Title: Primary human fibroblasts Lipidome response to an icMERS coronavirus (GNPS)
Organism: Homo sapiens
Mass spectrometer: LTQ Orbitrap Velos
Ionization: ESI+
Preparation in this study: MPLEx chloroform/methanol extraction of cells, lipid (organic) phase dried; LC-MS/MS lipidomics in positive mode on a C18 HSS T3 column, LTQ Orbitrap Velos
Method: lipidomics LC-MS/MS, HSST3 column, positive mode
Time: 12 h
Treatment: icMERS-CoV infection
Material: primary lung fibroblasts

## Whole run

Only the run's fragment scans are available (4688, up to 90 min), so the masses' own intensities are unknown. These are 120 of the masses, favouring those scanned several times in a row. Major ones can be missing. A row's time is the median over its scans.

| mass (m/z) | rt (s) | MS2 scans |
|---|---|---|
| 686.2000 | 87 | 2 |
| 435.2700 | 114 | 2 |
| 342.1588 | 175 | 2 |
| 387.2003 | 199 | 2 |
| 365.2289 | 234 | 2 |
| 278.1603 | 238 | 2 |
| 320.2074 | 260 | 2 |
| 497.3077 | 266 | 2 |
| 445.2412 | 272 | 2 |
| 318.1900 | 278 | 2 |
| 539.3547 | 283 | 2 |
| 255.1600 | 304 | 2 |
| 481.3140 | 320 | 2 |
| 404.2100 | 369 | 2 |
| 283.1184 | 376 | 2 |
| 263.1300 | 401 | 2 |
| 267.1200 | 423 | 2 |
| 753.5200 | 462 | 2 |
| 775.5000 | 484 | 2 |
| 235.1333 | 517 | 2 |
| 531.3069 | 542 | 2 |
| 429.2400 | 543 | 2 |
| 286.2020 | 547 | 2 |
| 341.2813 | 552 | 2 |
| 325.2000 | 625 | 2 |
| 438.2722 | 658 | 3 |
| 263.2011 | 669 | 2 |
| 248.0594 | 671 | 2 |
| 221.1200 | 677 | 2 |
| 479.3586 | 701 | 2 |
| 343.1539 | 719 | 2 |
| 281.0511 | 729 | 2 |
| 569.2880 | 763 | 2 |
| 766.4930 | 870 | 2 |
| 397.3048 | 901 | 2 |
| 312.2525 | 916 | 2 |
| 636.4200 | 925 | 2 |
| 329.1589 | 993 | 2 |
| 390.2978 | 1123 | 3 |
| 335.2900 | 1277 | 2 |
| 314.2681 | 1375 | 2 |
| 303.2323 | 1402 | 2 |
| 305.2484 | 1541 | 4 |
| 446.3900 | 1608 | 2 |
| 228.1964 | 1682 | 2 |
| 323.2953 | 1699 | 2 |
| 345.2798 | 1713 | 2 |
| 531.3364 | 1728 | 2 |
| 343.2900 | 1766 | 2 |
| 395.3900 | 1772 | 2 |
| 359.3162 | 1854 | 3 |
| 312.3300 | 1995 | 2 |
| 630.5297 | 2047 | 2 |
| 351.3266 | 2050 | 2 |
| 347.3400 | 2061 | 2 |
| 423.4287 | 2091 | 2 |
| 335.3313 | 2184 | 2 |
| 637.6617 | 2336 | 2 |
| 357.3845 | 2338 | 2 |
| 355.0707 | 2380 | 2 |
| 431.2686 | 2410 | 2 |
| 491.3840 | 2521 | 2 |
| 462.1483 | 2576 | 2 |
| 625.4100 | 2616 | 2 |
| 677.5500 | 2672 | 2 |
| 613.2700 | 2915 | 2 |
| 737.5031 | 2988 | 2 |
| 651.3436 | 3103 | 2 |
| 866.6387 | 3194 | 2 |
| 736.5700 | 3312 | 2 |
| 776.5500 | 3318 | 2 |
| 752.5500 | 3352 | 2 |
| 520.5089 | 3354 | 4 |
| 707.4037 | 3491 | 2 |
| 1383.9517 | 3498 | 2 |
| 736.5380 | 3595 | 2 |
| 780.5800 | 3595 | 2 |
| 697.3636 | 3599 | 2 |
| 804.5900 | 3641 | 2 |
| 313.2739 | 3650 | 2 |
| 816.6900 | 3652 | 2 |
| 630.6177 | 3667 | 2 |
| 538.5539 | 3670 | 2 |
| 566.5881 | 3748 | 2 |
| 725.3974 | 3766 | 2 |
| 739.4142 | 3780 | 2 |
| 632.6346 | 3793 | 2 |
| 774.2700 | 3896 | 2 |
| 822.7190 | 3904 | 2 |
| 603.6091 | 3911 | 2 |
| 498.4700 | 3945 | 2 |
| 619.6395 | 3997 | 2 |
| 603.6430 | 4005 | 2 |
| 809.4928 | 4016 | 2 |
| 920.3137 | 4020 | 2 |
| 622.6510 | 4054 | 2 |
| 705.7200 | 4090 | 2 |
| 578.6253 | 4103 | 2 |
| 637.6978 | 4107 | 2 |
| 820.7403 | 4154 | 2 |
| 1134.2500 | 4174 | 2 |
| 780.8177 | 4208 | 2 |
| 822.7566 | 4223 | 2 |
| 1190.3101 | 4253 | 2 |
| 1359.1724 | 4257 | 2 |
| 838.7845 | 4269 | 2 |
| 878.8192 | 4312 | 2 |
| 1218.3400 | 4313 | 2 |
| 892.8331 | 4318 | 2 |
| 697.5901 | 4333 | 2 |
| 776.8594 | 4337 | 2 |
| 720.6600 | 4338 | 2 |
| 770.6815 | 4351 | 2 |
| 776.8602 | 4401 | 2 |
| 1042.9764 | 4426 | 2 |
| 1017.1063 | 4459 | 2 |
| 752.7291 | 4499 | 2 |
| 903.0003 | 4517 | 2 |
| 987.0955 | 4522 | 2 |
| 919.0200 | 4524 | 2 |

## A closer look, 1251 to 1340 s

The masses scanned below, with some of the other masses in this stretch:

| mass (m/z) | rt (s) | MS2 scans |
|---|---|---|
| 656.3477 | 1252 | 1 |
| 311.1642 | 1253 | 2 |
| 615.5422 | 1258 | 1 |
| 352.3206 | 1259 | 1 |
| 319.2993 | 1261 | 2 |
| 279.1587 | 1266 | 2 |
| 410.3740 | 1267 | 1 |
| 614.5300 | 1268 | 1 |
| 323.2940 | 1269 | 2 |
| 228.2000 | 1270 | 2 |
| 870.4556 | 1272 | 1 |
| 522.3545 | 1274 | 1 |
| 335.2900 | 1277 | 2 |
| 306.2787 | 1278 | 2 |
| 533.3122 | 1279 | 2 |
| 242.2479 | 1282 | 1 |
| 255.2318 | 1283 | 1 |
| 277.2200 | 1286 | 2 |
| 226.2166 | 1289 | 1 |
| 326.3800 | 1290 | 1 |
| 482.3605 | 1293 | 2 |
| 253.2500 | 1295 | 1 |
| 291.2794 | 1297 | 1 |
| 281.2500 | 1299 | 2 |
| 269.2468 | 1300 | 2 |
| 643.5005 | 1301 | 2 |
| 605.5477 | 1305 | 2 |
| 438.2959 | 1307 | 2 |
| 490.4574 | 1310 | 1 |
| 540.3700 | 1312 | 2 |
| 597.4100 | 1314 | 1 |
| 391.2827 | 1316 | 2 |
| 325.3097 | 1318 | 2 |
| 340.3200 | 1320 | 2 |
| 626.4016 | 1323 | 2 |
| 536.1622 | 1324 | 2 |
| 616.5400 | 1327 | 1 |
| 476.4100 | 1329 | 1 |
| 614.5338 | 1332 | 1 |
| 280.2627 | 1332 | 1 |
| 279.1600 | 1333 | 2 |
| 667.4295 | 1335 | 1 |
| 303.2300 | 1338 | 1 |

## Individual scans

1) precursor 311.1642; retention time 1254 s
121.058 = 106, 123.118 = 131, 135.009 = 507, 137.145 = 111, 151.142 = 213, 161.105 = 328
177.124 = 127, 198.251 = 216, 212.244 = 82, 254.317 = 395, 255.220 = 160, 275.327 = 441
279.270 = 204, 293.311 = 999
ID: The ion is C20H23O3+. A better scan would help confirm this. Much of the strong signal is not assigned to this ion.

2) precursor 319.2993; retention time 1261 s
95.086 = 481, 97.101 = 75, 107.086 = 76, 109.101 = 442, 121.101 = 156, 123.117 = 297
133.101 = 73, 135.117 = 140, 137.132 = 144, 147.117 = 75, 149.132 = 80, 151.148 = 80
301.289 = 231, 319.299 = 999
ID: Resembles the [M+H-H2O]+ spectrum of FA 18:2 (m/z 263.2369); the precursor differs by +C4H8. Ion formula C22H39O+. Likely change: C4H8 more (longer chain). The formula is firmer than the structure.
Peak formulas, by exact mass: m/z 319.299 precursor; m/z 301.289 C22H37+ (H2O lost); m/z 151.148 C11H19+; m/z 149.132 C11H17+; m/z 147.117 C11H15+; m/z 137.132 C10H17+; m/z 135.117 C10H15+; m/z 133.101 C10H13+; m/z 123.117 C9H15+; m/z 121.101 C9H13+; m/z 109.101 C8H13+; m/z 107.086 C8H11+; m/z 97.101 C7H13+; m/z 95.086 C7H11+

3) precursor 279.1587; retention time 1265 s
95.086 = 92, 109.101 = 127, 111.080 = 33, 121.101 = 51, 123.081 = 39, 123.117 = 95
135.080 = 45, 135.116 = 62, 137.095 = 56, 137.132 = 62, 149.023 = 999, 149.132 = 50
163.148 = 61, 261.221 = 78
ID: Likely formula C16H22O4 ([M+H]+, ion C16H23O4+). Estimated probability 0.97. Likely class: Benzene and substituted derivatives.
Candidates for C16H22O4 [M+H]+, with the chance of each: Dibutyl phthalate, CCCCOC(=O)c1ccccc1C(=O)OCCCC 0.20; Diisobutyl phthalate, CC(C)COC(=O)c1ccccc1C(=O)OCC(C)C 0.11; MEHP, CCCCC(CC)COC(=O)c1ccccc1C(=O)O 0.06; Octyl hydrogen phthalate, CCCCCCCCOC(=O)c1ccccc1C(=O)O 0.04; none of these 0.59
Peak formulas, by exact mass: m/z 163.148 C12H19+; m/z 149.132 C11H17+; m/z 149.023 C8H5O3+; m/z 137.132 C10H17+; m/z 137.095 C9H13O+; m/z 135.116 C10H15+; m/z 135.080 C9H11O+; m/z 123.117 C9H15+; m/z 121.101 C9H13+; m/z 109.101 C8H13+; m/z 95.086 C7H11+

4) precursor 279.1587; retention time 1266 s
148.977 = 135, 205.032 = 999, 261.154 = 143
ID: The ion is C16H23O4+. A better scan would help confirm this. Much of the strong signal is not assigned to this ion.

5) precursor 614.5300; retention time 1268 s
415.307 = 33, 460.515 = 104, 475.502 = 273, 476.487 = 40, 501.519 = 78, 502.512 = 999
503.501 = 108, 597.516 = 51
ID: Likely inorganic or metal-containing ion. A better scan would help confirm this. Estimated probability 0.69.

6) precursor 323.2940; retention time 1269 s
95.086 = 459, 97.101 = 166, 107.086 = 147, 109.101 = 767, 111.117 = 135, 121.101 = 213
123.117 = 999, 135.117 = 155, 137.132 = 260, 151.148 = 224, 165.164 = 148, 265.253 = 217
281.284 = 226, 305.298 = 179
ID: Best ion formula, uncertain: C21H39O2+. A better scan would help confirm this. Estimated probability 0.76.
Peak formulas, by exact mass: m/z 281.284 C19H37O+ (C2H2O lost); m/z 265.253 C18H33O+ (C3H6O lost); m/z 165.164 C12H21+; m/z 151.148 C11H19+; m/z 137.132 C10H17+; m/z 135.117 C10H15+; m/z 123.117 C9H15+; m/z 121.101 C9H13+; m/z 111.117 C8H15+; m/z 109.101 C8H13+; m/z 107.086 C8H11+; m/z 97.101 C7H13+; m/z 95.086 C7H11+

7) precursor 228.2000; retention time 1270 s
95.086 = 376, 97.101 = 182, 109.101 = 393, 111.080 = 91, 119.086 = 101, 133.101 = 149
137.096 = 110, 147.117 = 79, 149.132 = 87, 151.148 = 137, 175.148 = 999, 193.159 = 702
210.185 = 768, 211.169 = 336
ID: No formula scored well. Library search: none.

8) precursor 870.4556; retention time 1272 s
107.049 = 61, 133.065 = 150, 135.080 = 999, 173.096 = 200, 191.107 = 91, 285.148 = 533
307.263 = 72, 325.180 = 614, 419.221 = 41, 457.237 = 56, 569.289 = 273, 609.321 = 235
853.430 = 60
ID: Likely formula C54H60O9 ([M+NH4]+, ion C54H64NO9+). Estimated probability 0.82. Likely class: Benzene and substituted derivatives.
Candidates for C54H60O9 [M+NH4]+, with the chance of each: CC1(C)c2ccc(cc2)OCC(O)COc2ccc(cc2)C(C)(C)c2ccc(cc2)OCC(O)COc2ccc(cc2)C(C)(C)c2ccc(cc2)OCC(O)COc2ccc1cc2 0.16; CC(C)(c1ccc(O)cc1)c1ccc(OCC(O)COc2ccc(C(C)(C)c3ccc(OCC(O)COc4ccc(C(C)(C)c5ccc(OCC6CO6)cc5)cc4)cc3)cc2)cc1 (in silico) 0.06; C=C(C)c1ccccc1OCC(O)COc1ccc(C(C)(C)c2ccc(OCC(O)COc3ccc(C(C)(C)c4ccc(OCC(O)COc5ccccc5)cc4)cc3)cc2)cc1 (in silico) 0.03; none of these 0.75
Peak formulas, by exact mass: m/z 853.430 C54H61O9+ (NH3 lost); m/z 609.321 C39H45O6+; m/z 569.289 C36H41O6+; m/z 457.237 C30H33O4+; m/z 419.221 C27H31O4+; m/z 325.180 C21H25O3+; m/z 307.263 C20H35O2+; m/z 285.148 C18H21O3+; m/z 191.107 C12H15O2+; m/z 173.096 C12H13O+; m/z 135.080 C9H11O+; m/z 133.065 C9H9O+; m/z 107.049 C7H7O+

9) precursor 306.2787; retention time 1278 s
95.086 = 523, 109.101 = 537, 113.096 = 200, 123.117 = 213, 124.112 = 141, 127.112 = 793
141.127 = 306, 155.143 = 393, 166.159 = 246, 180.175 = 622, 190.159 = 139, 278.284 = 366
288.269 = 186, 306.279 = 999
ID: The ion is C20H36NO+. Estimated probability 0.98.
Peak formulas, by exact mass: m/z 306.279 precursor; m/z 288.269 C20H34N+ (H2O lost); m/z 278.284 C19H36N+ (CO lost); m/z 190.159 C13H20N+; m/z 180.175 C12H22N+; m/z 166.159 C11H20N+; m/z 155.143 C10H19O+; m/z 141.127 C9H17O+; m/z 127.112 C8H15O+; m/z 124.112 C8H14N+; m/z 123.117 C9H15+; m/z 113.096 C7H13O+; m/z 109.101 C8H13+; m/z 95.086 C7H11+

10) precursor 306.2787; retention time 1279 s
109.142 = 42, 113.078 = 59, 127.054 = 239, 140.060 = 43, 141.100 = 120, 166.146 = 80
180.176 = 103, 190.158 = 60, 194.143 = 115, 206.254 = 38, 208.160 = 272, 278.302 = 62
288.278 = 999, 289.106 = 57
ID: Best ion formula, uncertain: C20H36NO+. A better scan would help confirm this. Much of the strong signal is not assigned to this ion.

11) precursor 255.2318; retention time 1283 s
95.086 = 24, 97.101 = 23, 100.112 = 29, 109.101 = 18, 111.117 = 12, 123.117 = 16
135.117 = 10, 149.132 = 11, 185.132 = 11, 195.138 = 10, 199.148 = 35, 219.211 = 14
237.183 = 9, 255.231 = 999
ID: Best ion formula, uncertain: C16H31O2+. Estimated probability 0.78.
Peak formulas, by exact mass: m/z 255.231 precursor; m/z 219.211 C16H27+ (2 H2O lost); m/z 135.117 C10H15+; m/z 123.117 C9H15+; m/z 111.117 C8H15+; m/z 109.101 C8H13+; m/z 97.101 C7H13+; m/z 95.086 C7H11+

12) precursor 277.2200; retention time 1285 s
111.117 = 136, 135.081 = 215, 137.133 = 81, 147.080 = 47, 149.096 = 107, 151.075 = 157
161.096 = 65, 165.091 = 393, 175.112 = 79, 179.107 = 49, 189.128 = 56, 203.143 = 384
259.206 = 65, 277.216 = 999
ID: No formula scored well. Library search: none.

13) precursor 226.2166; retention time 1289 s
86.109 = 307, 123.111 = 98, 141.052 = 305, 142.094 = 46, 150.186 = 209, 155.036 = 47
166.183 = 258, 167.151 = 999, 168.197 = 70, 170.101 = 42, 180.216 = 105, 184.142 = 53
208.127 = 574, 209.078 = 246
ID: Best ion formula, uncertain: C14H28NO+. A better scan would help confirm this. Much of the strong signal is not assigned to this ion.

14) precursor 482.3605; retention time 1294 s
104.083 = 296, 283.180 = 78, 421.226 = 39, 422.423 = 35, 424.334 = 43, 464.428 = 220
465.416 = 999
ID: The ion is C24H53NO6P+. A better scan would help confirm this. Much of the strong signal is not assigned to this ion.

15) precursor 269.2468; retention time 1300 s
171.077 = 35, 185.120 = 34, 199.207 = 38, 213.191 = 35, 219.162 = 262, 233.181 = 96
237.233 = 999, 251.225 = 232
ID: The ion is C17H33O2+. A better scan would help confirm this. Much of the strong signal is not assigned to this ion.

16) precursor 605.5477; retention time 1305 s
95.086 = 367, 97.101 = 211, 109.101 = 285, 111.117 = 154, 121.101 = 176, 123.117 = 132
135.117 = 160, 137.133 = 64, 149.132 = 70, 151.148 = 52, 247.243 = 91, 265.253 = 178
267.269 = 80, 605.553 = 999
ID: Likely formula C39H74O5 ([M+H-H2O]+, ion C39H73O4+). Estimated probability 0.94. Likely class: Glycerolipids.
Peak formulas, by exact mass: m/z 605.553 precursor; m/z 267.269 C18H35O+; m/z 265.253 C18H33O+; m/z 247.243 C18H31+; m/z 151.148 C11H19+; m/z 149.132 C11H17+; m/z 137.133 C10H17+; m/z 135.117 C10H15+; m/z 123.117 C9H15+; m/z 121.101 C9H13+; m/z 111.117 C8H15+; m/z 109.101 C8H13+; m/z 97.101 C7H13+; m/z 95.086 C7H11+

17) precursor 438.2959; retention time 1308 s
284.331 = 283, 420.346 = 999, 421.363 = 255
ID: The ion is C21H45NO6P+. A better scan would help confirm this. Much of the strong signal is not assigned to this ion.

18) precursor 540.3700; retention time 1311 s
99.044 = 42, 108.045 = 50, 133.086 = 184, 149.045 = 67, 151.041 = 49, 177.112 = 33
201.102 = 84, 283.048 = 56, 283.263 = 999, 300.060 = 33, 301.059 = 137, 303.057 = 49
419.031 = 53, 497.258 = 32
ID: Best ion formula, uncertain: C26H55NO8P+. Another ion of the same compound would help confirm this. Estimated probability 0.63.
Peak formulas, by exact mass: m/z 283.263 C18H35O2+; m/z 149.045 C5H9O5+; m/z 133.086 C6H13O3+; m/z 108.045 C6H6NO+; m/z 99.044 C5H7O2+

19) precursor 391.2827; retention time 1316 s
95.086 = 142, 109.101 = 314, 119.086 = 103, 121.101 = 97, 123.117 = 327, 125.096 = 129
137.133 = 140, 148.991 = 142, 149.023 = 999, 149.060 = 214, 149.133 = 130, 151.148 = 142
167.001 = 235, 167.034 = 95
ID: Likely formula C24H38O4 ([M+H]+, ion C24H39O4+). A better scan would help confirm this. Estimated probability 0.70.
Peak formulas, by exact mass: m/z 167.034 C8H7O4+; m/z 151.148 C11H19+; m/z 149.133 C11H17+; m/z 149.060 C9H9O2+; m/z 149.023 C8H5O3+; m/z 137.133 C10H17+; m/z 125.096 C8H13O+; m/z 123.117 C9H15+; m/z 121.101 C9H13+; m/z 119.086 C9H11+; m/z 109.101 C8H13+; m/z 95.086 C7H11+

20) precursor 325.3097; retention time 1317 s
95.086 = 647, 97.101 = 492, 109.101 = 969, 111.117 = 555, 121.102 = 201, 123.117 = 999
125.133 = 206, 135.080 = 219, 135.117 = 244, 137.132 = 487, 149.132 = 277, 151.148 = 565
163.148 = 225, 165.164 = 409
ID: Likely formula C21H40O2 ([M+H]+, ion C21H41O2+). Estimated probability 0.89.
Peak formulas, by exact mass: m/z 165.164 C12H21+; m/z 163.148 C12H19+; m/z 151.148 C11H19+; m/z 149.132 C11H17+; m/z 137.132 C10H17+; m/z 135.117 C10H15+; m/z 125.133 C9H17+; m/z 123.117 C9H15+; m/z 121.102 C9H13+; m/z 111.117 C8H15+; m/z 109.101 C8H13+; m/z 97.101 C7H13+; m/z 95.086 C7H11+

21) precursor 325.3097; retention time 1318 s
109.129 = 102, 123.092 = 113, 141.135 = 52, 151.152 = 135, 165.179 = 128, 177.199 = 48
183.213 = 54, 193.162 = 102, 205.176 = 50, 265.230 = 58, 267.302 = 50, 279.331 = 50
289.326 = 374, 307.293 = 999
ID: The ion is C21H41O2+. A better scan would help confirm this. Much of the strong signal is not assigned to this ion.

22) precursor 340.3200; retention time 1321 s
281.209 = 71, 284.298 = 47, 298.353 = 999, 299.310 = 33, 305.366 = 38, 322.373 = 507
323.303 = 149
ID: The ion is C21H42NO2+. A better scan would help confirm this. Much of the strong signal is not assigned to this ion.

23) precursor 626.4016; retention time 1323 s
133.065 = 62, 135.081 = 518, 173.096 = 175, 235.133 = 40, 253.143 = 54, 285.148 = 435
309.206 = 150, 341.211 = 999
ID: Likely formula C37H52O7 ([M+NH4]+, ion C37H56NO7+). Estimated probability 0.95. Likely class: Benzene and substituted derivatives.
Peak formulas, by exact mass: m/z 341.211 C22H29O3+; m/z 309.206 C18H29O4+; m/z 285.148 C18H21O3+; m/z 253.143 C14H21O4+; m/z 235.133 C14H19O3+; m/z 173.096 C12H13O+; m/z 135.081 C9H11O+; m/z 133.065 C9H9O+

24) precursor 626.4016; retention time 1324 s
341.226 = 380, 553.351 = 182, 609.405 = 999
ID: The ion is C37H56NO7+. Estimated probability 0.93. Likely class: Benzene and substituted derivatives. A better scan would help confirm this.
Peak formulas, by exact mass: m/z 553.351 C34H49O6+ (C3H7NO lost); m/z 341.226 C26H29+

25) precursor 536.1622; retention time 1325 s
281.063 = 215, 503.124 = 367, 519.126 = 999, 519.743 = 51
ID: Likely siloxane background ion. A better scan would help confirm this. Estimated probability 0.93.

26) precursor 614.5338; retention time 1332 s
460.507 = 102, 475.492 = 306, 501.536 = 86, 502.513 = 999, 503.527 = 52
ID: Likely inorganic or metal-containing ion. Estimated probability 0.80.

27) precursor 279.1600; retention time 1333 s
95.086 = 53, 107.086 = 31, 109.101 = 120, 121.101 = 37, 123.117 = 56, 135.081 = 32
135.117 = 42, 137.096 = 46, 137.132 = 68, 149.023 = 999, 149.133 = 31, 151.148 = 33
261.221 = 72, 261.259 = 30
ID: Likely formula C16H22O4 ([M+H]+, ion C16H23O4+). Estimated probability 0.94. Likely class: Benzene and substituted derivatives.
Peak formulas, by exact mass: m/z 149.023 C8H5O3+; m/z 137.132 C10H17+; m/z 137.096 C9H13O+; m/z 135.117 C10H15+; m/z 123.117 C9H15+; m/z 109.101 C8H13+; m/z 95.086 C7H11+

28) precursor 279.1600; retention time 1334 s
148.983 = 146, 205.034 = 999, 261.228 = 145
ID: The ion is C16H23O4+. A better scan would help confirm this. Much of the strong signal is not assigned to this ion.

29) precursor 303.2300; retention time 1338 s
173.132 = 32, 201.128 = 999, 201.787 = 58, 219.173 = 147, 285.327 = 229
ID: Best ion formula, uncertain: C20H31O2+. A better scan would help confirm this. Estimated probability 0.77.
Peak formulas, by exact mass: m/z 201.128 C14H17O+

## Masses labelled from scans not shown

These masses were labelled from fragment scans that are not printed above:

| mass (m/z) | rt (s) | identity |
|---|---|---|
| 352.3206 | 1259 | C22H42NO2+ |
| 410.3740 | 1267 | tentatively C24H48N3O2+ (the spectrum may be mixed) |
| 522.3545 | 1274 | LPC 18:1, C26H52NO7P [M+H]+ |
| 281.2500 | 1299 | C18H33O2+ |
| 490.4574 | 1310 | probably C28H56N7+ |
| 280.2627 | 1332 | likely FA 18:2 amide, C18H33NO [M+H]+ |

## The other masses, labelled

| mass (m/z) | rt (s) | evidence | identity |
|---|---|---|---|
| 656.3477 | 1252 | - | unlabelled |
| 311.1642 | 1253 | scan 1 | probably C20H23O3+ (the spectrum may be mixed) |
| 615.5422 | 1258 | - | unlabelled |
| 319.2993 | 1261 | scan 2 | C22H39O+ |
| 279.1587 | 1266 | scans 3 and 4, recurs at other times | probably C16H22O4 [M+H]+ (perhaps background, or a peak's tail) |
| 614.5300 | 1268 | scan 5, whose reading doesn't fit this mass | unlabelled |
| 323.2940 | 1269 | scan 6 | tentatively C21H39O2+ |
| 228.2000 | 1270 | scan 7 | unlabelled |
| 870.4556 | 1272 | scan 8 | probably C54H60O9 [M+NH4]+ |
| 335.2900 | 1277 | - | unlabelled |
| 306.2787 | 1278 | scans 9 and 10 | C20H36NO+ |
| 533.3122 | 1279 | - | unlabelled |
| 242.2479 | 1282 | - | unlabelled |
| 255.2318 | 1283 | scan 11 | tentatively C16H31O2+ |
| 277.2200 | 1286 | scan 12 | unlabelled |
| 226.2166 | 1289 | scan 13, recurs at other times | tentatively C14H28NO+ (the spectrum may be mixed) (perhaps background, or a peak's tail) |
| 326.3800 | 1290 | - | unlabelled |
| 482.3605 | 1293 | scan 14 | probably C24H53NO6P+ (the spectrum may be mixed) |
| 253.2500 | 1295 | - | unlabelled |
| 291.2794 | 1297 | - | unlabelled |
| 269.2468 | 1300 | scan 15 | probably C17H33O2+ (the spectrum may be mixed) |
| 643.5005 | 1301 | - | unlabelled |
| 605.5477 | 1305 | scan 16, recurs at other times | probably C39H74O5 [M+H-H2O]+ (perhaps background, or a peak's tail) |
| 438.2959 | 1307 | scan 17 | probably C21H45NO6P+ (the spectrum may be mixed) |
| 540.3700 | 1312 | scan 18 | tentatively C26H55NO8P+ |
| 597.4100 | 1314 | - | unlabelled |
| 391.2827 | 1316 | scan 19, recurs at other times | probably C24H38O4 [M+H]+ (perhaps background, or a peak's tail) |
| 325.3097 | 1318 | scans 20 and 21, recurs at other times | probably C21H40O2 [M+H]+ (perhaps background, or a peak's tail) |
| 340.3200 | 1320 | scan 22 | probably C21H42NO2+ (the spectrum may be mixed) |
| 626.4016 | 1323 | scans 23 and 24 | probably C37H52O7 [M+NH4]+ |
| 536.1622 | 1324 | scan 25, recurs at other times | probably a siloxane background ion (perhaps background, or a peak's tail) |
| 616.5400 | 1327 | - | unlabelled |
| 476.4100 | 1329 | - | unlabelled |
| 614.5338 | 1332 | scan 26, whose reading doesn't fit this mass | unlabelled |
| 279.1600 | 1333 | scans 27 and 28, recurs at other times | probably C16H22O4 [M+H]+ (perhaps background, or a peak's tail) |
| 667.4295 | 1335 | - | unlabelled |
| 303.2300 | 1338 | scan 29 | tentatively C20H31O2+ |